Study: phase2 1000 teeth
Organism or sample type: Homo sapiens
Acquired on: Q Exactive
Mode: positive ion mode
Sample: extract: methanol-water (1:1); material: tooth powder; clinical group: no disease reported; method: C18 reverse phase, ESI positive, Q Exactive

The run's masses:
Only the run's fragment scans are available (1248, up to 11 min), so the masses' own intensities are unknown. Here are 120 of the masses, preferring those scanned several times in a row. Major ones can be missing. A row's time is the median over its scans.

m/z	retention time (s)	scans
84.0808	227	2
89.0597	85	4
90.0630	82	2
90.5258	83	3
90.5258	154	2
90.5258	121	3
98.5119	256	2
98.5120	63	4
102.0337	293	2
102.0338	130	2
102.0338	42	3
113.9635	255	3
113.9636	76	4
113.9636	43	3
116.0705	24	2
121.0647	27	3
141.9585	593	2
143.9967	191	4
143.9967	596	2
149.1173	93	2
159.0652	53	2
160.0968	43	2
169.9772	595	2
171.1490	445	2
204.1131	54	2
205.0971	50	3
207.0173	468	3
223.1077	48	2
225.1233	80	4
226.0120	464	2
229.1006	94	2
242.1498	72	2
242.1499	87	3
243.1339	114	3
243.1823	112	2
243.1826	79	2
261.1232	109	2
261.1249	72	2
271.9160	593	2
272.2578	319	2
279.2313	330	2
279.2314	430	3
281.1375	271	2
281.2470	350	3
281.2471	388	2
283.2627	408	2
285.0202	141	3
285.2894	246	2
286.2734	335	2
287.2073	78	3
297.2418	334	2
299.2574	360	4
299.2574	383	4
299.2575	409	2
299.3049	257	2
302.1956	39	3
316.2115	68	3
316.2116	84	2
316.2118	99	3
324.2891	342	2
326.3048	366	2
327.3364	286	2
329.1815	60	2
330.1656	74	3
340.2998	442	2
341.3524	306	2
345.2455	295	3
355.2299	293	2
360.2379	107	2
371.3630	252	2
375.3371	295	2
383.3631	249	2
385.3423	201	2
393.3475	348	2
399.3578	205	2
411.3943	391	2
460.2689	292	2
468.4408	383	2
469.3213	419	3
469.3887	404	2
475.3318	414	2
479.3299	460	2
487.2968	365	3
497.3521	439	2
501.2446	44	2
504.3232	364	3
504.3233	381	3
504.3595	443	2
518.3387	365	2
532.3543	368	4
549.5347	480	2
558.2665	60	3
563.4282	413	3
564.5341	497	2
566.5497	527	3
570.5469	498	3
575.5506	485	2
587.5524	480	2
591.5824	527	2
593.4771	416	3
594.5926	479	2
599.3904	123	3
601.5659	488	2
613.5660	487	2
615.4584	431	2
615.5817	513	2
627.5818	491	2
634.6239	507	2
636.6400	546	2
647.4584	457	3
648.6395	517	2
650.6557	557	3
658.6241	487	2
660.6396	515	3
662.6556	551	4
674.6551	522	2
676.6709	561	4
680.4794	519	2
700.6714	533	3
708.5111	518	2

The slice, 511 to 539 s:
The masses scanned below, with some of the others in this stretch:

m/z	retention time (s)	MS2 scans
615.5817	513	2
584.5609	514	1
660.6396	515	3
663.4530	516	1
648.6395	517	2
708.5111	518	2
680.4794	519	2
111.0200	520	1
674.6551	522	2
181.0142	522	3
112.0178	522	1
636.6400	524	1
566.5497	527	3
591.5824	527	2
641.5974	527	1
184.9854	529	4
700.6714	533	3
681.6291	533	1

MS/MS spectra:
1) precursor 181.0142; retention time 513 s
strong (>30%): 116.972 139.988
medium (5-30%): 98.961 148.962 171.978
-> Reads as inorganic or metal-containing ion.

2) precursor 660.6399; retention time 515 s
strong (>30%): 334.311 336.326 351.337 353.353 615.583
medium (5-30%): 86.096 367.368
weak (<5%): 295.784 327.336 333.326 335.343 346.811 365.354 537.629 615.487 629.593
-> Best ion formula, uncertain: C42H82N3O2+.
Peak formulas, by exact mass: 86.096: C5H12N+; 334.311: C22H40NO+; 336.326: C22H42NO+; 351.337: C22H43N2O+; 353.353: C22H45N2O+; 367.368: C23H47N2O+; 615.583: C40H75N2O2+

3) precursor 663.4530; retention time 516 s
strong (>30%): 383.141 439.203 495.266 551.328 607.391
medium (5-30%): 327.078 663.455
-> C42H63O4P, seen as [M+H]+. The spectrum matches Tris(2,4-di-tert-butylphenyl)phosphate, CC(C)(C)c1ccc(OP(=O)(Oc2ccc(C(C)(C)C)cc2C(C)(C)C)Oc2ccc(C(C)(C)C)cc2C(C)(C)C)c(C(C)(C)C)c1 (MSI level 2).
Peak formulas, by exact mass: 383.141: C22H24O4P+; 439.203: C26H32O4P+; 495.266: C30H40O4P+; 551.328: C34H48O4P+; 607.391: C38H56O4P+; 663.455: precursor

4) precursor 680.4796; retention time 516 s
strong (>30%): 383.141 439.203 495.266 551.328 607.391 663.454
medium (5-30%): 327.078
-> Elutes with scan 3, and together they fit one molecule, C42H63O4P, as [M+H]+ there and [M+NH4]+ here. [M+NH4]+ of C42H63O4P, probably Tris(2,4-di-tert-butylphenyl)phosphate, CC(C)(C)c1ccc(OP(=O)(Oc2ccc(C(C)(C)C)cc2C(C)(C)C)Oc2ccc(C(C)(C)C)cc2C(C)(C)C)c(C(C)(C)C)c1.
Peak formulas, by exact mass: 327.078: C18H16O4P+; 383.141: C22H24O4P+; 439.203: C26H32O4P+; 495.266: C30H40O4P+; 551.328: C34H48O4P+; 607.391: C38H56O4P+; 663.454: C42H64O4P+
Candidates for C42H63O4P [M+NH4]+, with the chance of each: Tris(2,4-di-tert-butylphenyl)phosphate, CC(C)(C)c1ccc(OP(=O)(Oc2ccc(C(C)(C)C)cc2C(C)(C)C)Oc2ccc(C(C)(C)C)cc2C(C)(C)C)c(C(C)(C)C)c1 (0.84); not listed (0.16)

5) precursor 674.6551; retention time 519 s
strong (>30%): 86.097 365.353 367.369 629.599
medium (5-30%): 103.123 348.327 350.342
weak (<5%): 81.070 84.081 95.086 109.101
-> Best ion formula, uncertain: C43H84N3O2+.
Peak formulas, by exact mass: 86.097: C5H12N+; 103.123: C5H15N2+; 348.327: C23H42NO+; 350.342: C23H44NO+; 365.353: C23H45N2O+; 367.369: C23H47N2O+; 629.599: C41H77N2O2+

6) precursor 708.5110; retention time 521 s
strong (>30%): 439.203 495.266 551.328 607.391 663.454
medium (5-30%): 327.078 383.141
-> Best ion formula, uncertain: C45H71ClNO3+. This scan alone may not settle the call.
Peak formulas, by exact mass: 327.078: C19H16ClO3+; 383.141: C23H24ClO3+; 439.203: C27H32ClO3+; 495.266: C31H40ClO3+; 551.328: C35H48ClO3+; 607.391: C39H56ClO3+; 663.454: C43H64ClO3+

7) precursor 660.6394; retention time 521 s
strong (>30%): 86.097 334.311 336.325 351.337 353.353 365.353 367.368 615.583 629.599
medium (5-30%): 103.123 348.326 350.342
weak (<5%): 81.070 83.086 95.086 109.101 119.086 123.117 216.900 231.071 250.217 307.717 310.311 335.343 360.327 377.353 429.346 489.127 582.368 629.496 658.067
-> Best ion formula, uncertain: C42H82N3O2+.
Peak formulas, by exact mass: 81.070: C6H9+; 86.097: C5H12N+; 95.086: C7H11+; 103.123: C5H15N2+; 310.311: C20H40NO+; 334.311: C22H40NO+; 335.343: C22H43N2+; 336.325: C22H42NO+; 348.326: C23H42NO+; 350.342: C23H44NO+; 351.337: C22H43N2O+; 353.353: C22H45N2O+; 365.353: C23H45N2O+; 367.368: C23H47N2O+; 615.583: C40H75N2O2+; 629.599: C41H77N2O2+

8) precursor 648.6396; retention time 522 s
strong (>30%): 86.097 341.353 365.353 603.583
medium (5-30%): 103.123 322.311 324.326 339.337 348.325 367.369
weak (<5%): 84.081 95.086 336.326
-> Candidate ion formulas, none certain: C41H82N3O2+, score 0.29. Mass differences fit C2H7N to 603.583. Fragments with one fitting formula: 103.123 C5H15N2+, 86.097 C5H12N+. Often a marker: 86.097 (leucine or isoleucine immonium); isomers are possible.

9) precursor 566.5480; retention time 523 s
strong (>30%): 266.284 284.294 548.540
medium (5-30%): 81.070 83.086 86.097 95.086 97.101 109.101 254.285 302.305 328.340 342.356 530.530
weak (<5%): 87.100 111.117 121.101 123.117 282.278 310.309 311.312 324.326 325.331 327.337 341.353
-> Likely formula C36H71NO3 ([M+H]+, ion C36H72NO3+). Likely class: Sphingolipids.
Peak formulas, by exact mass: 81.070: C6H9+; 83.086: C6H11+; 86.097: C5H12N+; 95.086: C7H11+; 97.101: C7H13+; 109.101: C8H13+; 254.285: C17H36N+; 266.284: C18H36N+; 282.278: C18H36NO+; 284.294: C18H38NO+; 302.305: C18H40NO2+; 530.530: C36H68NO+; 548.540: C36H70NO2+

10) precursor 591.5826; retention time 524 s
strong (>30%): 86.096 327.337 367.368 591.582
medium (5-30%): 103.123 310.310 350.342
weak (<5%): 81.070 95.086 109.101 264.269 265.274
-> Likely formula C38H74N2O2 ([M+H]+, ion C38H75N2O2+). Likely class: Fatty Acyls.
Peak formulas, by exact mass: 86.096: C5H12N+; 103.123: C5H15N2+; 264.269: C18H34N+; 310.310: C20H40NO+; 327.337: C20H43N2O+; 350.342: C23H44NO+; 367.368: C23H47N2O+; 591.582: precursor

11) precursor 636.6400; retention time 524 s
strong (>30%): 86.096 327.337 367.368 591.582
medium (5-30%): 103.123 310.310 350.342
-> Candidate ion formulas, none certain: C40H82N3O2+, score 0.45. Mass differences fit C2H7N to 591.582. Fragments with one fitting formula: 103.123 C5H15N2+, 86.096 C5H12N+. Often a marker: 86.096 (leucine or isoleucine immonium); isomers are possible.

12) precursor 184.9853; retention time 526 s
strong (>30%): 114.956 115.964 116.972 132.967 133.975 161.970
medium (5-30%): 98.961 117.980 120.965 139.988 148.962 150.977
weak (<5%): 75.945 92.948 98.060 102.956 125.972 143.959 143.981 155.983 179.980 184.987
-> Reads as inorganic or metal-containing ion.

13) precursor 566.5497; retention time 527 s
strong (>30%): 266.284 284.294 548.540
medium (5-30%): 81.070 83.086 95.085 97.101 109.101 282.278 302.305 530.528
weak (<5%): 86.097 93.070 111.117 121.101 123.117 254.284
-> Likely formula C36H71NO3 ([M+H]+, ion C36H72NO3+).
Peak formulas, by exact mass: 81.070: C6H9+; 83.086: C6H11+; 86.097: C5H12N+; 95.085: C7H11+; 97.101: C7H13+; 109.101: C8H13+; 254.284: C17H36N+; 266.284: C18H36N+; 282.278: C18H36NO+; 284.294: C18H38NO+; 302.305: C18H40NO2+; 530.528: C36H68NO+; 548.540: C36H70NO2+

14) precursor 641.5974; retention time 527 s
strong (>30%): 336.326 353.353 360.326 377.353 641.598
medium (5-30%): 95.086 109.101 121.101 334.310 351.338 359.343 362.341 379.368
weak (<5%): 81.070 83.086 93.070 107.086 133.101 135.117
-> Best ion formula, uncertain: C42H77N2O2+.
Peak formulas, by exact mass: 95.086: C7H11+; 109.101: C8H13+; 121.101: C9H13+; 334.310: C22H40NO+; 336.326: C22H42NO+; 351.338: C22H43N2O+; 353.353: C22H45N2O+; 359.343: C24H43N2+; 360.326: C24H42NO+; 362.341: C24H44NO+; 377.353: C24H45N2O+; 379.368: C24H47N2O+; 641.598: precursor

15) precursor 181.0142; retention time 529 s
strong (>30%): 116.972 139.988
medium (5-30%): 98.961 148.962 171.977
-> Reads as inorganic or metal-containing ion.

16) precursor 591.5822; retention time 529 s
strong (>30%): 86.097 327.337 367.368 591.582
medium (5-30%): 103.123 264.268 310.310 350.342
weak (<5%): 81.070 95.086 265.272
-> Likely formula C38H74N2O2 ([M+H]+, ion C38H75N2O2+). Likely class: Fatty Acyls.
Peak formulas, by exact mass: 86.097: C5H12N+; 103.123: C5H15N2+; 264.268: C18H34N+; 310.310: C20H40NO+; 327.337: C20H43N2O+; 350.342: C23H44NO+; 367.368: C23H47N2O+; 591.582: precursor

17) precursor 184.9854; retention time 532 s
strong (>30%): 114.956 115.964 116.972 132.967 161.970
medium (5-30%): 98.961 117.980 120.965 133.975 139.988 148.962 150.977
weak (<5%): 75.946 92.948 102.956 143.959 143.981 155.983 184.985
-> Reads as inorganic or metal-containing ion.

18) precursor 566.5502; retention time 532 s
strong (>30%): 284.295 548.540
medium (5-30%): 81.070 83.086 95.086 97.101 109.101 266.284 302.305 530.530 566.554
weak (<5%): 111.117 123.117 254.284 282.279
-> Likely formula C36H71NO3 ([M+H]+, ion C36H72NO3+).
Peak formulas, by exact mass: 81.070: C6H9+; 83.086: C6H11+; 95.086: C7H11+; 97.101: C7H13+; 109.101: C8H13+; 266.284: C18H36N+; 282.279: C18H36NO+; 284.295: C18H38NO+; 302.305: C18H40NO2+; 530.530: C36H68NO+; 548.540: C36H70NO2+; 566.554: precursor

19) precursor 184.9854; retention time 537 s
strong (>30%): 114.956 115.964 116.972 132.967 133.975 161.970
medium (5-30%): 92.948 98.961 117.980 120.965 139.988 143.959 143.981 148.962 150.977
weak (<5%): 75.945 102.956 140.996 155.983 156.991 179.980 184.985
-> Reads as inorganic or metal-containing ion.

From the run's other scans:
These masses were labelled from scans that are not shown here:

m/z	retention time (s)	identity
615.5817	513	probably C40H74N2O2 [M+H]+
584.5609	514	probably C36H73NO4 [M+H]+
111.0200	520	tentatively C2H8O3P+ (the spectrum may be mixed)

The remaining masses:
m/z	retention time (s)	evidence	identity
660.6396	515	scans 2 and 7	tentatively C42H82N3O2+
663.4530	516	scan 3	putatively Tris(2,4-di-tert-butylphenyl)phosphate, C42H63O4P [M+H]+, usually a lab contaminant
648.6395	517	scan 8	not assigned
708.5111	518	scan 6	tentatively C45H71ClNO3+
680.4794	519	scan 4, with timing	probably [M+NH4]+ of the molecule that gives 663.4530 (putatively Tris(2,4-di-tert-butylphenyl)phosphate), usually a lab contaminant
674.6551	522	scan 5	tentatively C43H84N3O2+
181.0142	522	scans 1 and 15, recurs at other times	probably an inorganic or metal-containing ion (perhaps background, or a peak's tail)
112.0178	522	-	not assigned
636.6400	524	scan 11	not assigned
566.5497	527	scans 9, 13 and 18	probably C36H71NO3 [M+H]+
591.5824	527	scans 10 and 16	probably C38H74N2O2 [M+H]+
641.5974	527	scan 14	tentatively C42H77N2O2+
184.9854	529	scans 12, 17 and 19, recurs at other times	probably an inorganic or metal-containing ion (perhaps background, or a peak's tail)
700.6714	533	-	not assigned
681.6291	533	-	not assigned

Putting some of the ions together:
- At 516 s, 2 masses probably come from one molecule, putatively Tris(2,4-di-tert-butylphenyl)phosphate (C42H63O4P), usually a lab contaminant: 663.4530 [M+H]+ and 680.4794 [M+NH4]+.